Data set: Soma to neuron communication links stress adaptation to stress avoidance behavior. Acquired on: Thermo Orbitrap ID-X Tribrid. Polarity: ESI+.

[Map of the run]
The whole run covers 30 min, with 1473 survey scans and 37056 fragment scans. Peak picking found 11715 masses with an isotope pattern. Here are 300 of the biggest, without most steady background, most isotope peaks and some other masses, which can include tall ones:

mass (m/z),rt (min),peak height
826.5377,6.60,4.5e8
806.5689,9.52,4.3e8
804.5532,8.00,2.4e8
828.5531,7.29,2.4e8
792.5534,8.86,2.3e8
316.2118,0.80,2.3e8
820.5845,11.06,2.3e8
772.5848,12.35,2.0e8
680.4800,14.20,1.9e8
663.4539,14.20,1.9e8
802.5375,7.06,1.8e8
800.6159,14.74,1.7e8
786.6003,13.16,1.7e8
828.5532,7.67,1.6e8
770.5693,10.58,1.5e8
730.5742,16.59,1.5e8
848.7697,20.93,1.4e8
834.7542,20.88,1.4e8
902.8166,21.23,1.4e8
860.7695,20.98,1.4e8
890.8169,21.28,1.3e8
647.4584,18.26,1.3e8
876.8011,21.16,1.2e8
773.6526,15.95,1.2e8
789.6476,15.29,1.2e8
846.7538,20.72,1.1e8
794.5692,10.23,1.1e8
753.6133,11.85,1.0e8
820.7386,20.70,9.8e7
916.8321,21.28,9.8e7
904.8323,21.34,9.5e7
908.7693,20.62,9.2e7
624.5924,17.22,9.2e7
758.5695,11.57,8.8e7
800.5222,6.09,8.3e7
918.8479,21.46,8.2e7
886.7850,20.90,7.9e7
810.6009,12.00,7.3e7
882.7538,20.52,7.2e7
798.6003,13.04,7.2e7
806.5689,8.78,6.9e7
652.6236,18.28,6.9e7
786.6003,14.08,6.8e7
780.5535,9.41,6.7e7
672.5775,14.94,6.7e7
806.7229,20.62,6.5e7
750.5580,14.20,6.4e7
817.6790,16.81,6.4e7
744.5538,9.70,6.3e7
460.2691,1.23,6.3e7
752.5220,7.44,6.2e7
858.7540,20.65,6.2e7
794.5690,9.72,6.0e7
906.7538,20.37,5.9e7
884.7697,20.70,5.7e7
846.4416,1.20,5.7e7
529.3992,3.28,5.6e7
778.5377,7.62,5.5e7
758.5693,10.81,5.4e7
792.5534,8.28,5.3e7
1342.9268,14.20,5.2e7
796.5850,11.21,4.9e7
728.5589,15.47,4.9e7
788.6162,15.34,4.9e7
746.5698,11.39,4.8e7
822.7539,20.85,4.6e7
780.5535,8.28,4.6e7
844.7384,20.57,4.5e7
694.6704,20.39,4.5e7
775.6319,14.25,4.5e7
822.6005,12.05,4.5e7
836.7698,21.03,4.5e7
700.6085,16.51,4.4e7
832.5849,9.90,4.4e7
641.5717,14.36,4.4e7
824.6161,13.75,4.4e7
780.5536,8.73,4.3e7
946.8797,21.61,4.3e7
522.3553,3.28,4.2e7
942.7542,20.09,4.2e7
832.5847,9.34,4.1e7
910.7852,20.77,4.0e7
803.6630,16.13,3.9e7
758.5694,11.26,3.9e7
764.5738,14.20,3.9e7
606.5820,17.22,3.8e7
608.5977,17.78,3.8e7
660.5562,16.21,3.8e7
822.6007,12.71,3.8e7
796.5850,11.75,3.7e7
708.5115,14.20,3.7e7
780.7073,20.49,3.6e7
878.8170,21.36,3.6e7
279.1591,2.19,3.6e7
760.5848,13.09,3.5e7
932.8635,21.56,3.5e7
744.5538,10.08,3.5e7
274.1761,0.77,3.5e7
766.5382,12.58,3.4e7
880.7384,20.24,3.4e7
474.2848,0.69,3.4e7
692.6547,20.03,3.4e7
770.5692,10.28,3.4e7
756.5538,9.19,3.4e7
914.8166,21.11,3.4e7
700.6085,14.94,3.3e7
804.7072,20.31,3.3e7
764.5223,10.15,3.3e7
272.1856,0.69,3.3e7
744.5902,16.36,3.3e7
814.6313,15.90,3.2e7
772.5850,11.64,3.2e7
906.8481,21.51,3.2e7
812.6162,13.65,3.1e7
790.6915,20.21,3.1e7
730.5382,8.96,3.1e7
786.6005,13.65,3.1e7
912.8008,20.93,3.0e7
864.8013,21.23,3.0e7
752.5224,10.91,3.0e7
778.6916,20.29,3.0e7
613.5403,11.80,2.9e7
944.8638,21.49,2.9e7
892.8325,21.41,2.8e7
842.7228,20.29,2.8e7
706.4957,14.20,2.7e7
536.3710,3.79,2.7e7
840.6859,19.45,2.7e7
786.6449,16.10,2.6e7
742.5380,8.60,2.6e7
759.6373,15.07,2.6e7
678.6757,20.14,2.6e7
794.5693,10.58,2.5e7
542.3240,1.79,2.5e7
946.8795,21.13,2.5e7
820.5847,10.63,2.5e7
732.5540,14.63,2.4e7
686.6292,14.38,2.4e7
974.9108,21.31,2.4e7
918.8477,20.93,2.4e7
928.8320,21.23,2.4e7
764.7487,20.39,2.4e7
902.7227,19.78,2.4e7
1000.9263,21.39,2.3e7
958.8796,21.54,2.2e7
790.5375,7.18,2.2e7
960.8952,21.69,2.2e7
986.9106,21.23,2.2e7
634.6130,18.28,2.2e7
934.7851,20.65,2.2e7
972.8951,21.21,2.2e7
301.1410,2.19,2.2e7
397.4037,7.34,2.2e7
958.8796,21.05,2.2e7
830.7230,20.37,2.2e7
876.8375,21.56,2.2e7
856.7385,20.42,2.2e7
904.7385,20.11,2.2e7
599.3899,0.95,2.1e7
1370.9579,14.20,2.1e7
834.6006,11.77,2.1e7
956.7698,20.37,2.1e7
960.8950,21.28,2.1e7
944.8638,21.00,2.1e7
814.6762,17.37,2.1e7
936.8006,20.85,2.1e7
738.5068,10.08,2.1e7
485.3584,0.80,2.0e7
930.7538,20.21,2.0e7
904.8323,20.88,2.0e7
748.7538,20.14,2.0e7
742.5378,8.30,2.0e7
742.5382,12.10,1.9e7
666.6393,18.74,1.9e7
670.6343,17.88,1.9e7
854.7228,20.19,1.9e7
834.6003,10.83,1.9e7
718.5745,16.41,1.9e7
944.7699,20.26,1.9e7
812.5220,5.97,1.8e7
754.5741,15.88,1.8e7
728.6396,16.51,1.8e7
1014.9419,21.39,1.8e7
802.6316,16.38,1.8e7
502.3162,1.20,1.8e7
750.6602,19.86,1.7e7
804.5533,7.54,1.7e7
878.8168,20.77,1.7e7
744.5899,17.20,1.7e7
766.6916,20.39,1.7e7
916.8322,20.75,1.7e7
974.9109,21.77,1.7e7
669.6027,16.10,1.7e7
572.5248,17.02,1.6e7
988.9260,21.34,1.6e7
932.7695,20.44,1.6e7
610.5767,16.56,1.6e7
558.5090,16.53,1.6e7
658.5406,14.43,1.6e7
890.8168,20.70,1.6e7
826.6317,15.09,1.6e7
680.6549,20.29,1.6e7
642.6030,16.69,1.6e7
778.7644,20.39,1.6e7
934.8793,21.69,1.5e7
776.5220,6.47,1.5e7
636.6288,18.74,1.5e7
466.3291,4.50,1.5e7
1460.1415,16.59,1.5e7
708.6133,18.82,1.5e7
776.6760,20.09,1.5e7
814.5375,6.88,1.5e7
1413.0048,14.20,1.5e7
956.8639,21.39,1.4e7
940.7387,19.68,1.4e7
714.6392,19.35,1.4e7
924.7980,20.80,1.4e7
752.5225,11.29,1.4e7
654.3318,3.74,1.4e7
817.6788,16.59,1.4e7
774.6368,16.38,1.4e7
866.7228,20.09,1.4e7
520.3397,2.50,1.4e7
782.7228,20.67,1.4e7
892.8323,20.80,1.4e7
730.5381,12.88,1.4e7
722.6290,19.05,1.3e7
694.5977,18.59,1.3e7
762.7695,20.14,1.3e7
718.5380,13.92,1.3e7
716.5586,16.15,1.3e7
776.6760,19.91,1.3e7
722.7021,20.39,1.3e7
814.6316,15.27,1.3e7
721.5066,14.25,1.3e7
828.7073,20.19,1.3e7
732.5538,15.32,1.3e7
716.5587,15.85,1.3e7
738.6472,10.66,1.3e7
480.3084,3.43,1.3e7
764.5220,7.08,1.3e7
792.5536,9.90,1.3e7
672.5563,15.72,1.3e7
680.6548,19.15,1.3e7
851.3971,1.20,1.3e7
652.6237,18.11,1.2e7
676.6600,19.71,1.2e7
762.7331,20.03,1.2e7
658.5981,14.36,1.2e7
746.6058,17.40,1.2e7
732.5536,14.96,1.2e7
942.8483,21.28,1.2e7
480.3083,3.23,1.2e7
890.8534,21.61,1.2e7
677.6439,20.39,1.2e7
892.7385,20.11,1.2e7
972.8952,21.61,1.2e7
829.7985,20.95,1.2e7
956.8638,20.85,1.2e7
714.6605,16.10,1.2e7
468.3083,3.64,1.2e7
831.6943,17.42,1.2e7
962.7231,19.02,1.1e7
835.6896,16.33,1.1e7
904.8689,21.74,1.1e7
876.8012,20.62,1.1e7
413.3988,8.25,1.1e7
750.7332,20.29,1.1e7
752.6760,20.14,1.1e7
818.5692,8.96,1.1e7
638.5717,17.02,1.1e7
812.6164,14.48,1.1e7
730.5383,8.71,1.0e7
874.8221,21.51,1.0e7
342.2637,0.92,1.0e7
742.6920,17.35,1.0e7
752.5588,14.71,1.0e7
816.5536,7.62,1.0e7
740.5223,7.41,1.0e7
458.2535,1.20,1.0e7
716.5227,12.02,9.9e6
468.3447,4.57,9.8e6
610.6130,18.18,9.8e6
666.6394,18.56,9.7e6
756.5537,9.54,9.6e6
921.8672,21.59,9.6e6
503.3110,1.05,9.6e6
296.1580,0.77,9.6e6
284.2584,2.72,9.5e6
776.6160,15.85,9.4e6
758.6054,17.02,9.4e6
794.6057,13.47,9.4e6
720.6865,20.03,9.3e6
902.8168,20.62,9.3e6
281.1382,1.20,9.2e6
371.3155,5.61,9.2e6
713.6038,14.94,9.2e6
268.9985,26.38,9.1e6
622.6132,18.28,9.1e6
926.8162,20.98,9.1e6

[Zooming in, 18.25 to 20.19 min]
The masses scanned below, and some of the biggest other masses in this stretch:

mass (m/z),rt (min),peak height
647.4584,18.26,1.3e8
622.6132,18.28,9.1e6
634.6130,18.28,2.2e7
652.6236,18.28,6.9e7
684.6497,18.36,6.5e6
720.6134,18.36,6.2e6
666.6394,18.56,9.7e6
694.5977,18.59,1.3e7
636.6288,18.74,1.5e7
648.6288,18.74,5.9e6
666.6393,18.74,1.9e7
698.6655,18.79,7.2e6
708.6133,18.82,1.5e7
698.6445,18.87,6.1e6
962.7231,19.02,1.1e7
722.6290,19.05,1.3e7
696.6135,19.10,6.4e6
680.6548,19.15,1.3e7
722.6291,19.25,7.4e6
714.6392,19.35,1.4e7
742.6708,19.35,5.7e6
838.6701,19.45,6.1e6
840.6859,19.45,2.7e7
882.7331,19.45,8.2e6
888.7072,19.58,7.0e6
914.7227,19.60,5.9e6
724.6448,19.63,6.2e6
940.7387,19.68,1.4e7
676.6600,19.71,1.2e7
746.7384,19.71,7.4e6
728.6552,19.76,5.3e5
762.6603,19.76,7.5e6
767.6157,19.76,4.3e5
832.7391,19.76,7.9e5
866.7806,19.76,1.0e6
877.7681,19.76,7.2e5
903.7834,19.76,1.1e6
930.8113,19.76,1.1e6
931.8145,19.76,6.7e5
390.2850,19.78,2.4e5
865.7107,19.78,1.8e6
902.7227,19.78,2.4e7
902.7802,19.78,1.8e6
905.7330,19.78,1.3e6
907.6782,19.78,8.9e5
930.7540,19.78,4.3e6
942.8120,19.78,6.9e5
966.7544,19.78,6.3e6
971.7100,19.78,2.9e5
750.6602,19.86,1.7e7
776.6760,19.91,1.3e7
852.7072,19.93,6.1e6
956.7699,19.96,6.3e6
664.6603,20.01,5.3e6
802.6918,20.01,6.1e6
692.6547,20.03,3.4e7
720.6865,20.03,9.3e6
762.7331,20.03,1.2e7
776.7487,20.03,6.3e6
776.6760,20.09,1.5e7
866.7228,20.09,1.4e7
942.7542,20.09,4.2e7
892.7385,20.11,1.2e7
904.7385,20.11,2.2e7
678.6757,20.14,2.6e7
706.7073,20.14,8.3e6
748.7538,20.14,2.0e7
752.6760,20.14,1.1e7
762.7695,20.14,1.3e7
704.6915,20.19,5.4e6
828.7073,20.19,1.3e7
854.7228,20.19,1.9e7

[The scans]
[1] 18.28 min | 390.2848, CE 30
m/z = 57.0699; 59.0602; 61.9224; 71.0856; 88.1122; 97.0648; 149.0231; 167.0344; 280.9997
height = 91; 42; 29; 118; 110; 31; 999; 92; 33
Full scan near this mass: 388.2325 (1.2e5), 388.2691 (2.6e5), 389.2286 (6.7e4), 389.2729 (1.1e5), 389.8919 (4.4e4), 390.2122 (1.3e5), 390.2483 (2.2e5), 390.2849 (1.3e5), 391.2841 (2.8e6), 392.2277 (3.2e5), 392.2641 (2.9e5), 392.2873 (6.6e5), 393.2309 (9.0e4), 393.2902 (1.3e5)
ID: Best ion formula, uncertain: C20H40NO6+. This ion alone may not settle the call. (p = 0.68) The spectrum may be mixed.
Peaks: 57.0699 = C4H9+; 71.0856 = C5H11+; 88.1122 = C5H14N+; 149.0231 = C8H5O3+; 167.0344 = C8H7O4+

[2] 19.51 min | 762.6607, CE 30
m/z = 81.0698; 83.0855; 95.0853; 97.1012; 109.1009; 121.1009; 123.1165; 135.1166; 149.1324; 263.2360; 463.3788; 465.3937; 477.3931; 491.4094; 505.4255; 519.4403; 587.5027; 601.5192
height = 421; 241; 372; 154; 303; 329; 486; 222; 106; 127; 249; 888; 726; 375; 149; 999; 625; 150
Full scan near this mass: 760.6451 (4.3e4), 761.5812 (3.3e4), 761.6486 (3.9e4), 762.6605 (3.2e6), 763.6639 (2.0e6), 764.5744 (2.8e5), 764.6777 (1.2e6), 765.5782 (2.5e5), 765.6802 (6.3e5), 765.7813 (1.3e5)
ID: [M+NH4]+ of TG 44:3, C47H84O6 (rule-based lipid annotation).
Peaks: 81.0698 = C6H9+; 83.0855 = C6H11+; 95.0853 = C7H11+; 97.1012 = C7H13+; 109.1009 = C8H13+; 121.1009 = C9H13+; 123.1165 = C9H15+; 135.1166 = C10H15+; 149.1324 = C11H17+; 263.2360 = C18H31O+; 463.3788 = C29H51O4+; 465.3937 = C29H53O4+; 477.3931 = C30H53O4+; 491.4094 = C31H55O4+; 505.4255 = C32H57O4+; 519.4403 = C33H59O4+; 587.5027 = C38H67O4+ (C9H21NO2 lost); 601.5192 = C39H69O4+ (C8H19NO2 lost)

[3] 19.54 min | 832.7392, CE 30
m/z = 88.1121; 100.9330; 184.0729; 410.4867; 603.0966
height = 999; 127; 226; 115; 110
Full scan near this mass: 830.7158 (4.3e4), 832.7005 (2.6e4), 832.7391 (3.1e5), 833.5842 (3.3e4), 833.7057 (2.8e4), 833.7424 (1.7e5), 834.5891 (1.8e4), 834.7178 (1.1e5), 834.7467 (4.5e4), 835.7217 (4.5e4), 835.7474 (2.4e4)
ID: Best ion formula, uncertain: C52H98NO6+. (p = 0.72).
Peaks: 88.1121 = C5H14N+

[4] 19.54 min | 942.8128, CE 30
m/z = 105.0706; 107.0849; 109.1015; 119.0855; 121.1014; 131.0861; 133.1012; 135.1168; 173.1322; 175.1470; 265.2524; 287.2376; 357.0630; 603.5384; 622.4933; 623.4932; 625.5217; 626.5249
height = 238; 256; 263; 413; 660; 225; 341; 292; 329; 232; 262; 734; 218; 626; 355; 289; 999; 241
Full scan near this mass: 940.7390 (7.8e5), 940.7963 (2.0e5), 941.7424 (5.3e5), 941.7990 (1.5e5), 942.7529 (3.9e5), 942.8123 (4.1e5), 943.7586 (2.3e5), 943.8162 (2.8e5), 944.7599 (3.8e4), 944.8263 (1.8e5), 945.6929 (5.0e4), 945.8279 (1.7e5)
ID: Ion formula C59H108NO7+; adduct and structure open. (p = 0.98). Likely class: Glycerolipids.
Peaks: 105.0706 = C8H9+; 107.0849 = C8H11+; 109.1015 = C8H13+; 119.0855 = C9H11+; 121.1014 = C9H13+; 131.0861 = C10H11+; 133.1012 = C10H13+; 135.1168 = C10H15+; 173.1322 = C13H17+; 175.1470 = C13H19+; 265.2524 = C18H33O+

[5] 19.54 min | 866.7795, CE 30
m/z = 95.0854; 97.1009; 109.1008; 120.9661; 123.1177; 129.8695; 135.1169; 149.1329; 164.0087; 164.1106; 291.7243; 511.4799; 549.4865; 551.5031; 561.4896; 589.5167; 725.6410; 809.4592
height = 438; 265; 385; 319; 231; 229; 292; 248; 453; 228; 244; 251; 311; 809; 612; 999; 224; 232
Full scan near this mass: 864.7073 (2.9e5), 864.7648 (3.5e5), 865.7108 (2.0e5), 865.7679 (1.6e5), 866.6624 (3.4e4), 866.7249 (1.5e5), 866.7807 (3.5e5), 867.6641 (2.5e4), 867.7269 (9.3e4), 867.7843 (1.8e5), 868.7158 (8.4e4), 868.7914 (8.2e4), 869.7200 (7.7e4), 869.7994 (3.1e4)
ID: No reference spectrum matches. Formula: undetermined. Low-mass fragments fit 135.1169 C10H15+, 109.1008 C8H13+, 97.1009 C7H13+, 95.0854 C7H11+.

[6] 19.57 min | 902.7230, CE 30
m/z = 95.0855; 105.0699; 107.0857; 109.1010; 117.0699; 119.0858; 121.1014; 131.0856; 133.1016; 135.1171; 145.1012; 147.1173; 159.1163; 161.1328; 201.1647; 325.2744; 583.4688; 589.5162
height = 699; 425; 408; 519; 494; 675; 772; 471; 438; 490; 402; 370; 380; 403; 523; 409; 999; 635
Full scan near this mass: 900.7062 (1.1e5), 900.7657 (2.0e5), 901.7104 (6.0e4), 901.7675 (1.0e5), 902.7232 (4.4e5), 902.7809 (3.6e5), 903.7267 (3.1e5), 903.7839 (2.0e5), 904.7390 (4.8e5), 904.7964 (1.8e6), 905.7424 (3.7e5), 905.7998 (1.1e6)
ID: Ion formula C58H96NO6+; adduct and structure open. (p = 0.97). Likely class: Glycerolipids.
Peaks: 95.0855 = C7H11+; 105.0699 = C8H9+; 107.0857 = C8H11+; 109.1010 = C8H13+; 117.0699 = C9H9+; 119.0858 = C9H11+; 121.1014 = C9H13+; 131.0856 = C10H11+; 133.1016 = C10H13+; 135.1171 = C10H15+; 145.1012 = C11H13+; 147.1173 = C11H15+; 159.1163 = C12H15+; 161.1328 = C12H17+

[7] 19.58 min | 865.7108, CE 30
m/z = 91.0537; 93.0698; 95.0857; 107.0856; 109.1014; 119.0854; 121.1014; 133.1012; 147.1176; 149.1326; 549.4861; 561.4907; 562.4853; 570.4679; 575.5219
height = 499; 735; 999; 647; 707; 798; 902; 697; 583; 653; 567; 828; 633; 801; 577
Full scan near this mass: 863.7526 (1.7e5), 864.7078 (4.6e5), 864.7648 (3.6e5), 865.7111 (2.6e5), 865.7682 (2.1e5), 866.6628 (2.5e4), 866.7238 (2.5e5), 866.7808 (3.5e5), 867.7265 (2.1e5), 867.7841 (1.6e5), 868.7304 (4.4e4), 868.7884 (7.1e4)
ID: Ion formula C55H94NO6+; adduct and structure open. (p = 0.94) Likely class: Glycerolipids. What was isolated is the M+1 isotope of that ion.

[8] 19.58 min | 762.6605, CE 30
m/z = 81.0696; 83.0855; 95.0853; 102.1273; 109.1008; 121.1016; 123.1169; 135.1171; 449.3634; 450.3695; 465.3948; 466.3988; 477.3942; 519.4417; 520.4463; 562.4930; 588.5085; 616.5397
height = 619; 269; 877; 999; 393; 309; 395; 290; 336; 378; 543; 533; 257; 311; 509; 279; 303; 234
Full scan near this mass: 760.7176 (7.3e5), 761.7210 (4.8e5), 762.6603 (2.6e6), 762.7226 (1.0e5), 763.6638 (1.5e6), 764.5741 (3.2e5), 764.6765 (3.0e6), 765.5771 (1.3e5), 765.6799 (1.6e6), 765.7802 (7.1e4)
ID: Best ion formula, uncertain: C47H88NO6+. (p = 0.74). Likely class: Glycerolipids.
Peaks: 81.0696 = C6H9+; 83.0855 = C6H11+; 95.0853 = C7H11+; 109.1008 = C8H13+; 121.1016 = C9H13+; 123.1169 = C9H15+; 135.1171 = C10H15+; 450.3695 = C28H50O4+•; 477.3942 = C30H53O4+; 520.4463 = C33H60O4+•; 562.4930 = C36H66O4+•; 616.5397 = C40H72O4+•

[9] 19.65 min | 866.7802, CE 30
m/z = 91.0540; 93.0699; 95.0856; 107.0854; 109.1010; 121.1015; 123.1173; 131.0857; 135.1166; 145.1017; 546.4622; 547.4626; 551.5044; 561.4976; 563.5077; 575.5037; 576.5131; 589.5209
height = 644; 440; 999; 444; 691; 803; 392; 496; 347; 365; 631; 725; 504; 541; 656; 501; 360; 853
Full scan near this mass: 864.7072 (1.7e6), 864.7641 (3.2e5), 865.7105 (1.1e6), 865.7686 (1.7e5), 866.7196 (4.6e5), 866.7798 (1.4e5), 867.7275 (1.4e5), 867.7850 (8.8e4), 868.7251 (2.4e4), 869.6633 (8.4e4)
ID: Best ion formula, uncertain: C53H104NO7+. The spectrum may be mixed.
Peaks: 91.0540 = C7H7+; 93.0699 = C7H9+; 95.0856 = C7H11+; 107.0854 = C8H11+; 109.1010 = C8H13+; 121.1015 = C9H13+; 123.1173 = C9H15+; 131.0857 = C10H11+; 135.1166 = C10H15+; 145.1017 = C11H13+

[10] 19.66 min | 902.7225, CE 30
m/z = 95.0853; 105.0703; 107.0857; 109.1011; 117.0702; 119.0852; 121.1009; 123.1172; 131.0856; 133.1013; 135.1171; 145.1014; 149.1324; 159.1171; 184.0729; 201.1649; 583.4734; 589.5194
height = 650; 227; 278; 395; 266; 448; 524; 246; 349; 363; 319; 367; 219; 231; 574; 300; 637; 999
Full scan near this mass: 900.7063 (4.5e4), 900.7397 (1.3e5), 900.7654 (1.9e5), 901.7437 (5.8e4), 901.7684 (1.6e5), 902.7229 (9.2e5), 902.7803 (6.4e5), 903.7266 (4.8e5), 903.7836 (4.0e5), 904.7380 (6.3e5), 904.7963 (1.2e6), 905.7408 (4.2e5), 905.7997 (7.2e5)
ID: Formula only (level 4): ion C58H96NO6+; adduct uncertain.
Peaks: 95.0853 = C7H11+; 105.0703 = C8H9+; 107.0857 = C8H11+; 109.1011 = C8H13+; 117.0702 = C9H9+; 119.0852 = C9H11+; 121.1009 = C9H13+; 123.1172 = C9H15+; 131.0856 = C10H11+; 133.1013 = C10H13+; 135.1171 = C10H15+; 145.1014 = C11H13+; 149.1324 = C11H17+; 159.1171 = C12H15+; 583.4734 = C41H61NO+•; 589.5194 = C38H69O4+

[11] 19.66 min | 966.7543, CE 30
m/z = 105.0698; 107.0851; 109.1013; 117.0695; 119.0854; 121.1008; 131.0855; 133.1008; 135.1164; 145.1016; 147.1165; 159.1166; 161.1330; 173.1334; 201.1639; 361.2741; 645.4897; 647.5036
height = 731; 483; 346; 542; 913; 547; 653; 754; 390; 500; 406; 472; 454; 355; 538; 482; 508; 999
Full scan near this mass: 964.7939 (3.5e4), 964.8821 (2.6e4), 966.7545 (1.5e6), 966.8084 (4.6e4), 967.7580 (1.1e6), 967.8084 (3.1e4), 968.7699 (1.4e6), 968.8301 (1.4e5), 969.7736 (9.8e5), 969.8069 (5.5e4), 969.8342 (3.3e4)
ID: Ion formula C63H100NO6+; adduct and structure open. (p = 1.00). Likely class: Glycerolipids.
Peaks: 105.0698 = C8H9+; 107.0851 = C8H11+; 109.1013 = C8H13+; 117.0695 = C9H9+; 119.0854 = C9H11+; 121.1008 = C9H13+; 131.0855 = C10H11+; 133.1008 = C10H13+; 135.1164 = C10H15+; 145.1016 = C11H13+; 147.1165 = C11H15+; 159.1166 = C12H15+; 161.1330 = C12H17+; 201.1639 = C15H21+; 361.2741 = C23H37O3+; 645.4897 = C46H63NO+•; 647.5036 = C43H67O4+

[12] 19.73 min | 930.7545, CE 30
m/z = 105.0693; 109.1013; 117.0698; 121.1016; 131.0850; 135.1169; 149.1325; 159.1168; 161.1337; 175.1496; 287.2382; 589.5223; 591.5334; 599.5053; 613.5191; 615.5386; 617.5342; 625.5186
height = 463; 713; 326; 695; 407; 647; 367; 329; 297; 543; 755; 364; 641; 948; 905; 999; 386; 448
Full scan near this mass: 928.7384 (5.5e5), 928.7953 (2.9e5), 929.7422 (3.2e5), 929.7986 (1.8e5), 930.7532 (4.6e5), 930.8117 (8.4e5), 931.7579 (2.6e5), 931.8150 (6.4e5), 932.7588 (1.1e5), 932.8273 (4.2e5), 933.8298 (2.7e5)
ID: Best ion formula, uncertain: C60H100NO6+. (p = 0.76) The spectrum may be mixed.
Peaks: 105.0693 = C8H9+; 109.1013 = C8H13+; 117.0698 = C9H9+; 121.1016 = C9H13+; 131.0850 = C10H11+; 135.1169 = C10H15+; 149.1325 = C11H17+; 159.1168 = C12H15+; 589.5223 = C41H67NO+•; 591.5334 = C38H71O4+; 599.5053 = C42H65NO+•; 613.5191 = C40H69O4+; 625.5186 = C41H69O4+

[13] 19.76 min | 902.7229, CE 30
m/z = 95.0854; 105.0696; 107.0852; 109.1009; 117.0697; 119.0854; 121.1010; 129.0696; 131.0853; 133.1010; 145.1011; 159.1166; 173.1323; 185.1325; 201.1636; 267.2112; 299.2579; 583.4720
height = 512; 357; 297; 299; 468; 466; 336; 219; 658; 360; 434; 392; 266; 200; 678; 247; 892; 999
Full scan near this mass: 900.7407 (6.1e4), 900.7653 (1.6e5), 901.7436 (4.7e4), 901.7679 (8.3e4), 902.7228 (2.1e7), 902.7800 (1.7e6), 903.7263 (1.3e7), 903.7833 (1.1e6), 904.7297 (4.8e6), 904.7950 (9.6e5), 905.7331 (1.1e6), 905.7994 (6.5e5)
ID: [M+NH4]+ of TG 55:10, C58H92O6 (rule-based lipid annotation).
Peaks: 95.0854 = C7H11+; 105.0696 = C8H9+; 107.0852 = C8H11+; 109.1009 = C8H13+; 117.0697 = C9H9+; 119.0854 = C9H11+; 121.1010 = C9H13+; 129.0696 = C10H9+; 131.0853 = C10H11+; 133.1010 = C10H13+; 145.1011 = C11H13+; 159.1166 = C12H15+; 173.1323 = C13H17+; 185.1325 = C14H17+; 201.1636 = C15H21+; 267.2112 = C20H27+; 299.2579 = C18H35O3+; 583.4720 = C38H63O4+

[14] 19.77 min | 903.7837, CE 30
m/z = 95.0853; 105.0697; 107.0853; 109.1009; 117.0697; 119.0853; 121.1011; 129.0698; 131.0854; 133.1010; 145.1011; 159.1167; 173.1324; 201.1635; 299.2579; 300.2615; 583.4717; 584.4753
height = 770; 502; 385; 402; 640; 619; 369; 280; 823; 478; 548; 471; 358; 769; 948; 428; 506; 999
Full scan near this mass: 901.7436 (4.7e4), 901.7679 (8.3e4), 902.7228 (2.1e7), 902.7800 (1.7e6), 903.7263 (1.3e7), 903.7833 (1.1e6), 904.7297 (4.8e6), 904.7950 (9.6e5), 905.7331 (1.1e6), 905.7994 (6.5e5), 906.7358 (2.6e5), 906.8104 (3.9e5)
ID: Best ion formula, uncertain: C56H104NO7+. (p = 0.89) Likely class: Glycerolipids. What was isolated is the M+1 isotope of that ion. The spectrum may be mixed.

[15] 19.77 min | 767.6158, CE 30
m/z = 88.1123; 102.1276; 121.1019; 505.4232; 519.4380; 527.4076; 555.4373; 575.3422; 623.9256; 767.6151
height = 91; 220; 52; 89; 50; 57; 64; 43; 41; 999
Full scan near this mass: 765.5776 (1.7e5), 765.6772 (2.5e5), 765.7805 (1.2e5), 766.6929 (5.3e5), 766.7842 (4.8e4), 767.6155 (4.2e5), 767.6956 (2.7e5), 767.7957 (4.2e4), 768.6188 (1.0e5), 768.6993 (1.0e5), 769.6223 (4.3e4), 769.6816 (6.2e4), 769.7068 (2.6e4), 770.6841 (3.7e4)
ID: This mass peaks at the same time as that of scan 2, and together they fit one molecule, C47H84O6, as [M+NH4]+ there and [M+Na]+ here. That would make the ion C47H84NaO6+.

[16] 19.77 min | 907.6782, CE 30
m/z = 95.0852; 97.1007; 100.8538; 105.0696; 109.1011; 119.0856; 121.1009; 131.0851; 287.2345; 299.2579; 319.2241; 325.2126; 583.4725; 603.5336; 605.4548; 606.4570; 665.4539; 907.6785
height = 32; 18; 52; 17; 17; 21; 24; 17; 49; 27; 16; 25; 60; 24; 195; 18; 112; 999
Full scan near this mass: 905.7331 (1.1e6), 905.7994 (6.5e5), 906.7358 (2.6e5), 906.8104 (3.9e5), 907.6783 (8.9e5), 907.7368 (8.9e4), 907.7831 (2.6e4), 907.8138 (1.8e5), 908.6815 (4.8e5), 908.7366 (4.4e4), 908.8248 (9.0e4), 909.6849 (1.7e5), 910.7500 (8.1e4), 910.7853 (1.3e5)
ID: Appears at about the same time as scan 13, and the two masses fit one molecule, C58H92O6, as [M+NH4]+ there and [M+Na]+ here. So this ion is probably C58H92NaO6+.
Peaks: 95.0852 = C7H11+; 97.1007 = C7H13+; 105.0696 = C8H9+; 109.1011 = C8H13+; 119.0856 = C9H11+; 121.1009 = C9H13+; 131.0851 = C10H11+; 287.2345 = C18H32NaO+; 299.2579 = C18H35O3+; 319.2241 = C18H32NaO3+; 325.2126 = C20H30NaO2+; 583.4725 = C38H63O4+; 603.5336 = C39H71O4+; 665.4539 = C43H62NaO4+; 907.6785 = C58H92NaO6+ (precursor)

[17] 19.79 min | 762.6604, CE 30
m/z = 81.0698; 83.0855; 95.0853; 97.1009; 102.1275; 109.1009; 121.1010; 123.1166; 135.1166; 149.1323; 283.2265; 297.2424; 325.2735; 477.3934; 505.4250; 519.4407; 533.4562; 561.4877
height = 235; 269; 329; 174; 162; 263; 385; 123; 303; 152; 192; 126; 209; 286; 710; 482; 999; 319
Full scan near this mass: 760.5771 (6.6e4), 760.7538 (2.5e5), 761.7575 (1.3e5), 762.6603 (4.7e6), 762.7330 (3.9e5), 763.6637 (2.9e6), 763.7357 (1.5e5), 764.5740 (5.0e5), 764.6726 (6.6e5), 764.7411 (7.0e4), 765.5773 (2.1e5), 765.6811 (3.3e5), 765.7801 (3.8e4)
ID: Ion formula C47H88NO6+; adduct and structure open. (p = 1.00). Likely class: Glycerolipids.
Peaks: 81.0698 = C6H9+; 83.0855 = C6H11+; 95.0853 = C7H11+; 97.1009 = C7H13+; 109.1009 = C8H13+; 121.1010 = C9H13+; 123.1166 = C9H15+; 135.1166 = C10H15+; 149.1323 = C11H17+; 283.2265 = C17H31O3+; 297.2424 = C18H33O3+; 325.2735 = C20H37O3+; 477.3934 = C30H53O4+; 505.4250 = C32H57O4+; 519.4407 = C33H59O4+; 533.4562 = C34H61O4+; 561.4877 = C36H65O4+

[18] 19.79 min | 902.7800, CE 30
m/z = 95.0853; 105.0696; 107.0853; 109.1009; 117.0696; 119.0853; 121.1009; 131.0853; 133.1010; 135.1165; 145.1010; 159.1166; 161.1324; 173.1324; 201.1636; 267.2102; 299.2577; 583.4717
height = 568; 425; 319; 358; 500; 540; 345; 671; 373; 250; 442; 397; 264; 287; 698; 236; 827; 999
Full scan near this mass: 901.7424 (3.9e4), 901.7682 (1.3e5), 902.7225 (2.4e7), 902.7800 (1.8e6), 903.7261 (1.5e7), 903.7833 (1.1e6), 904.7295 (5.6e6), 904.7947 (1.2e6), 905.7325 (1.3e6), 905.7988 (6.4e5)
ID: Ion formula C56H104NO7+; adduct and structure open. (p = 0.97) Likely class: Glycerolipids. A better scan would help confirm this. The spectrum may be mixed.
Peaks: 95.0853 = C7H11+; 105.0696 = C8H9+; 107.0853 = C8H11+; 109.1009 = C8H13+; 117.0696 = C9H9+; 119.0853 = C9H11+; 121.1009 = C9H13+; 131.0853 = C10H11+; 133.1010 = C10H13+; 135.1165 = C10H15+; 145.1010 = C11H13+; 159.1166 = C12H15+; 161.1324 = C12H17+; 173.1324 = C13H17+; 201.1636 = C15H21+; 267.2102 = C20H27+; 299.2577 = C18H35O3+

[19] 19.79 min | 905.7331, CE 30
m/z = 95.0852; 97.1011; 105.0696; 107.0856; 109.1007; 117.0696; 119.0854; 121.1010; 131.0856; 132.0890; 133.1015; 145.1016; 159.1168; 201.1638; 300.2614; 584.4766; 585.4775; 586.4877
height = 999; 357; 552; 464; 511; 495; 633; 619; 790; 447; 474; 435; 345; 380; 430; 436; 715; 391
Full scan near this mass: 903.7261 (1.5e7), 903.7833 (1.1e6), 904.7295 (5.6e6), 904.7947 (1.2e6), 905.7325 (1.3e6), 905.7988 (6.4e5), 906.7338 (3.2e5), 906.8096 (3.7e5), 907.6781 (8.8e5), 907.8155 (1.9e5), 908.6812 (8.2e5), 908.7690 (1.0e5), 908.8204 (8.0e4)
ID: Ion formula C57H97N2O6+; adduct and structure open. This ion alone may not settle the call. (p = 0.91).
Peaks: 95.0852 = C7H11+; 97.1011 = C7H13+; 105.0696 = C8H9+; 107.0856 = C8H11+; 109.1007 = C8H13+; 117.0696 = C9H9+; 119.0854 = C9H11+; 121.1010 = C9H13+; 131.0856 = C10H11+; 133.1015 = C10H13+; 145.1016 = C11H13+; 159.1168 = C12H15+; 201.1638 = C15H21+; 585.4775 = C40H61N2O+

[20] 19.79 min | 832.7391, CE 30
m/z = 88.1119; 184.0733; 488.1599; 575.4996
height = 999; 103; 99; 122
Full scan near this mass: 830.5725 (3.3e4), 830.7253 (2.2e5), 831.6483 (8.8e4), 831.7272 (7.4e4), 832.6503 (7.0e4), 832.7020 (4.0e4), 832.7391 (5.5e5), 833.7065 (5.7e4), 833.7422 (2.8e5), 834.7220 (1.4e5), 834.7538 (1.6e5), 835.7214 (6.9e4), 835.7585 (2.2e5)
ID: Best ion formula, uncertain: C52H98NO6+. (p = 0.67)

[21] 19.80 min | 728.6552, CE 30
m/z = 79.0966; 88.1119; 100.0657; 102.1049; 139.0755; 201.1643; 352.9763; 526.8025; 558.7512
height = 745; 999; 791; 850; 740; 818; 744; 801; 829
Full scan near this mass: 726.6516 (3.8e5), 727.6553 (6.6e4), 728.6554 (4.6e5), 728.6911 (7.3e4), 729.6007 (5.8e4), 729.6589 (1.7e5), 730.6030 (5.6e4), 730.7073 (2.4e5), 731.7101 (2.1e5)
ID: Best ion formula, uncertain: C47H86NO4+. A better scan would help confirm this. Some main peaks are unassigned, so the spectrum may be mixed.

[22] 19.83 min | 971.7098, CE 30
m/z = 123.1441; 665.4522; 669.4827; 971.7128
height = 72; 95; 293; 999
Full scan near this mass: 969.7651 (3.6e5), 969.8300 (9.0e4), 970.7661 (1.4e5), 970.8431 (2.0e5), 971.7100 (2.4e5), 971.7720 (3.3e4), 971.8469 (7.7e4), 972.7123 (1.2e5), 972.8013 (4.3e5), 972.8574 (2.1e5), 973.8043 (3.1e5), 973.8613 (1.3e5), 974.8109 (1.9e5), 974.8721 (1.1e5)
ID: Best ion formula, uncertain: C63H96NaO6+.
Peaks: 665.4522 = C43H62NaO4+; 669.4827 = C43H66NaO4+; 971.7128 = C63H96NaO6+ (precursor)

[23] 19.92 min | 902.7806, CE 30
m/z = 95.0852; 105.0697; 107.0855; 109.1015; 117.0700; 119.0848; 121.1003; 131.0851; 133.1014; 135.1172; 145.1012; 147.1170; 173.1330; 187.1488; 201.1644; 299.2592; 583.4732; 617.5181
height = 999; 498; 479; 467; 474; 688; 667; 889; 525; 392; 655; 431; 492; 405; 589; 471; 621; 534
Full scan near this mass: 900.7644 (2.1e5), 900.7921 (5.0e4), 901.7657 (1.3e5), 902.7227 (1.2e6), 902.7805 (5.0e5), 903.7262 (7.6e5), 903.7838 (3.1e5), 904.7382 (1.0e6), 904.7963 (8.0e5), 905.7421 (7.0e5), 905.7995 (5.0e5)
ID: Ion formula C56H104NO7+; adduct and structure open. (p = 0.97) Likely class: Glycerolipids. A better scan would help confirm this. The spectrum may be mixed.
Peaks: 95.0852 = C7H11+; 105.0697 = C8H9+; 107.0855 = C8H11+; 109.1015 = C8H13+; 117.0700 = C9H9+; 119.0848 = C9H11+; 121.1003 = C9H13+; 131.0851 = C10H11+; 133.1014 = C10H13+; 135.1172 = C10H15+; 145.1012 = C11H13+; 147.1170 = C11H15+; 173.1330 = C13H17+; 187.1488 = C14H19+; 201.1644 = C15H21+

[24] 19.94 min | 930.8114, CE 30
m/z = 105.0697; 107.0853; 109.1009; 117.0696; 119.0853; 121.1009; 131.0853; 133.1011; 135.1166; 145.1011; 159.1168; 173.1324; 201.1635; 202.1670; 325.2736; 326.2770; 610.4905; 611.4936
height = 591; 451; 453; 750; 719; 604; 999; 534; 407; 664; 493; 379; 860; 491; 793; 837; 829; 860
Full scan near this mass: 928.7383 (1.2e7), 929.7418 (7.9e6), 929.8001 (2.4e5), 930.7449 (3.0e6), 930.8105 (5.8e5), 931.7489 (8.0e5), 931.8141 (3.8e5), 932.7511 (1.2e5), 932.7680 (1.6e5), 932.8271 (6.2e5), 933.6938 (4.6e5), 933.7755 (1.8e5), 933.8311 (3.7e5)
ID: Best ion formula, uncertain: C58H108NO7+. The spectrum may be mixed.
Peaks: 105.0697 = C8H9+; 107.0853 = C8H11+; 109.1009 = C8H13+; 117.0696 = C9H9+; 119.0853 = C9H11+; 121.1009 = C9H13+; 131.0853 = C10H11+; 133.1011 = C10H13+; 135.1166 = C10H15+; 145.1011 = C11H13+; 159.1168 = C12H15+; 173.1324 = C13H17+; 201.1635 = C15H21+; 325.2736 = C20H37O3+

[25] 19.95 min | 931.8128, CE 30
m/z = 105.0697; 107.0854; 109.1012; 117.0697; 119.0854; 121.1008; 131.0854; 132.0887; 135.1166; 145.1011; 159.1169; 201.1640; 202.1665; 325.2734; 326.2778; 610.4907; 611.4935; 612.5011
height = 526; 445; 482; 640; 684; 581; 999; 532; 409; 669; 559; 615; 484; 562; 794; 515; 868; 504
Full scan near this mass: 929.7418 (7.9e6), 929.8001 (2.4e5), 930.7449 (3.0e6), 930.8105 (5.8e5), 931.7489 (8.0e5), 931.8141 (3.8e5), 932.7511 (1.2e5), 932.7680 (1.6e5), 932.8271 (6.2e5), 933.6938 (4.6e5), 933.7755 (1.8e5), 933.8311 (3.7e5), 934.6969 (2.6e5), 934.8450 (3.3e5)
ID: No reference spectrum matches. Formula: undetermined. Low-mass fragments fit 159.1169 C12H15+, 145.1011 C11H13+, 135.1166 C10H15+, 131.0854 C10H11+, 121.1008 C9H13+, 119.0854 C9H11+, 117.0697 C9H9+, 109.1012 C8H13+, 107.0854 C8H11+, 105.0697 C8H9+. The spectrum may be mixed.

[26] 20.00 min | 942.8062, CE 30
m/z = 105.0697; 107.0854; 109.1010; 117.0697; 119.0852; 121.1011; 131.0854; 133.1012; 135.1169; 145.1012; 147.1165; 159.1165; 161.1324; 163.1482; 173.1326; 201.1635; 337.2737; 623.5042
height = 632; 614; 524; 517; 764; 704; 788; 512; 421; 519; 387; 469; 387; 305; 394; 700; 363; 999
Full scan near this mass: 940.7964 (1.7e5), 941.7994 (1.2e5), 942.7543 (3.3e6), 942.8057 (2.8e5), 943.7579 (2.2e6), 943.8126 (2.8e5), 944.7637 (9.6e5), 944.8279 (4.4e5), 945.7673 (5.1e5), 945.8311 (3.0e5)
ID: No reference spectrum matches. Formula: undetermined. Low-mass fragments fit 173.1326 C13H17+, 163.1482 C12H19+, 161.1324 C12H17+, 159.1165 C12H15+, 147.1165 C11H15+, 145.1012 C11H13+, 135.1169 C10H15+, 133.1012 C10H13+, 131.0854 C10H11+, 121.1011 C9H13+, 119.0852 C9H11+, 117.0697 C9H9+, 109.1010 C8H13+, 107.0854 C8H11+, 105.0697 C8H9+. The spectrum may be mixed.

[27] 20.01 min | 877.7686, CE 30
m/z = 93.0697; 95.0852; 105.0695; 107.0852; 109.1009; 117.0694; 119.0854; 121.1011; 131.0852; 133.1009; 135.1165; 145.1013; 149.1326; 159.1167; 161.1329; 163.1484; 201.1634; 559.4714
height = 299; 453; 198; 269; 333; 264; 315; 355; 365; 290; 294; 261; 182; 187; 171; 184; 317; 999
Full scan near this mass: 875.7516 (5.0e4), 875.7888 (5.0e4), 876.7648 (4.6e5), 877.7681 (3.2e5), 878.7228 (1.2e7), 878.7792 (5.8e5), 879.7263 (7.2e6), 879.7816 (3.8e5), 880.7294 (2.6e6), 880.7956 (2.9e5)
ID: Best ion formula, uncertain: C54H102NO7+.

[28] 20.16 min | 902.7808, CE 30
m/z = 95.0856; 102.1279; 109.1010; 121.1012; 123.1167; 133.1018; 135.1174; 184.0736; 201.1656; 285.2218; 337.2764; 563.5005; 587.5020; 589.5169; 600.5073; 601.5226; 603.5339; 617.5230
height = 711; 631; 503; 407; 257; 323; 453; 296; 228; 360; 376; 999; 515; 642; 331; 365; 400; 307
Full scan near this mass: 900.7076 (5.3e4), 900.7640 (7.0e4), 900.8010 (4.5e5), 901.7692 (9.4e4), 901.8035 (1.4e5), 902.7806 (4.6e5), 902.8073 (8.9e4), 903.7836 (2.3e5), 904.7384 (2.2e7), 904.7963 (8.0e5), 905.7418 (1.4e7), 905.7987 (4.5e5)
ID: Ion formula C56H104NO7+; adduct and structure open. (p = 0.97). Likely class: Glycerolipids. A better scan would help confirm this.
Peaks: 95.0856 = C7H11+; 109.1010 = C8H13+; 121.1012 = C9H13+; 123.1167 = C9H15+; 133.1018 = C10H13+; 135.1174 = C10H15+; 285.2218 = C20H29O+; 337.2764 = C24H35N+•; 587.5020 = C38H67O4+; 589.5169 = C38H69O4+; 603.5339 = C39H71O4+

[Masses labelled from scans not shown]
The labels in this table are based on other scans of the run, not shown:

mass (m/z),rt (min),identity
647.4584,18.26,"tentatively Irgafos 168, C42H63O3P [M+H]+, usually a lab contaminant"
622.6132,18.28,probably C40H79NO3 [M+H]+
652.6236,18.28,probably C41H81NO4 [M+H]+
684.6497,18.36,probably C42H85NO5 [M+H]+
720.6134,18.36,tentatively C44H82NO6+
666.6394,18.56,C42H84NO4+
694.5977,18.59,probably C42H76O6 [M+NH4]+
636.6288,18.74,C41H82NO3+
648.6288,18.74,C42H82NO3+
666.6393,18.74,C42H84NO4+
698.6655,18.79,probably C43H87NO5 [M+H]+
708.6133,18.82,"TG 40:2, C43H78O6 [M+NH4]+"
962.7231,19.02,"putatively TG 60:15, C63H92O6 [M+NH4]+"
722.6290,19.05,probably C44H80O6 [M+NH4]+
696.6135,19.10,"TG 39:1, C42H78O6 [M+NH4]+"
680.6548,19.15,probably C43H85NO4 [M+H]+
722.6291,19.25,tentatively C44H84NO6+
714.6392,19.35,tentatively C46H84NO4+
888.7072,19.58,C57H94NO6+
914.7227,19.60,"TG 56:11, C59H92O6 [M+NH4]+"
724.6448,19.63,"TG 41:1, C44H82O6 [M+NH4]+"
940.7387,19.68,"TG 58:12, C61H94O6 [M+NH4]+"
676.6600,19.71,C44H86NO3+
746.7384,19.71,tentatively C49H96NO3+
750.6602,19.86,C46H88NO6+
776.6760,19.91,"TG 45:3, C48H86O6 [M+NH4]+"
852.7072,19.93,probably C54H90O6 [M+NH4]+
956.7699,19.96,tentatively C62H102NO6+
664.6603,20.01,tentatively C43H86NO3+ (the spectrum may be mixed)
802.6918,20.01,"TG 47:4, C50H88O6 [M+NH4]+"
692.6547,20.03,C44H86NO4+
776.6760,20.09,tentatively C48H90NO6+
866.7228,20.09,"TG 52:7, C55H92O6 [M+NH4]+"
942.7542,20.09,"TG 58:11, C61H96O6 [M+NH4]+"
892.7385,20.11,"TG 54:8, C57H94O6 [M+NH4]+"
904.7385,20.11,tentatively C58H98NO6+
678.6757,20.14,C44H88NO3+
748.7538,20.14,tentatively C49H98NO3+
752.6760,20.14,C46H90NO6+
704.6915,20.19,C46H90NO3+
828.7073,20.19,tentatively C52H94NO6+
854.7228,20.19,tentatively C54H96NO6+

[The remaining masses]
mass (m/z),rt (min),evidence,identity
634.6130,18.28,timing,probably [M+H-H2O]+ of the molecule that gives 652.6236 (C41H81NO4)
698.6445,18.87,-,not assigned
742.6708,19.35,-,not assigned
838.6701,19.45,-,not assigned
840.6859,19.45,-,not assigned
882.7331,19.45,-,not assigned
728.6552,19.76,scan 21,tentatively C47H86NO4+ (the spectrum may be mixed)
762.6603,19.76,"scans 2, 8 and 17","TG 44:3, C47H84O6 [M+NH4]+"
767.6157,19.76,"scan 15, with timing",probably [M+Na]+ of the molecule that gives 762.6603 (TG 44:3)
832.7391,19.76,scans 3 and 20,tentatively C52H98NO6+
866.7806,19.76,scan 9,tentatively C53H104NO7+ (the spectrum may be mixed)
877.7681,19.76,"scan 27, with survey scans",probably an isotope peak of 876.7647
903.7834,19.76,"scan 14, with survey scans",probably an isotope peak of 902.7802
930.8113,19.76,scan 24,tentatively C58H108NO7+ (the spectrum may be mixed)
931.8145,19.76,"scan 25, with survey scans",probably an isotope peak of 930.8113
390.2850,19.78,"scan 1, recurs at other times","tentatively C20H40NO6+ (the spectrum may be mixed) (perhaps background, or a peak's tail)"
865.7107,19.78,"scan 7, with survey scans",probably an isotope peak of 864.7073
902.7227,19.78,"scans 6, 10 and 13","TG 55:10, C58H92O6 [M+NH4]+"
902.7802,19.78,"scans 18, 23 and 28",probably C56H104NO7+ (the spectrum may be mixed)
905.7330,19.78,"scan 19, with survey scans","probably an isotope peak of 902.7227, and not the ion that its scan alone suggests"
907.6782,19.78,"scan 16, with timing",probably [M+Na]+ of the molecule that gives 902.7227 (TG 55:10)
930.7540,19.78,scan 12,tentatively C60H100NO6+ (the spectrum may be mixed)
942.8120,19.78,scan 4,C59H108NO7+
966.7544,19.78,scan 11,C63H100NO6+
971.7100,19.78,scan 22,tentatively C63H96NaO6+
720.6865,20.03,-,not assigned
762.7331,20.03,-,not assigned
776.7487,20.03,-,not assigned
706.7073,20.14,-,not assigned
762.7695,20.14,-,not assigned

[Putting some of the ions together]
- At 18.28 min, 2 masses probably come from one molecule, C41H81NO4: 652.6236 [M+H]+ and 634.6130 [M+H-H2O]+.
- At 19.76 min, 2 masses probably come from one molecule, TG 44:3 (C47H84O6): 762.6603 [M+NH4]+ and 767.6157 [M+Na]+.
- At 19.78 min, 2 masses probably come from one molecule, TG 55:10 (C58H92O6): 902.7227 [M+NH4]+ and 907.6782 [M+Na]+.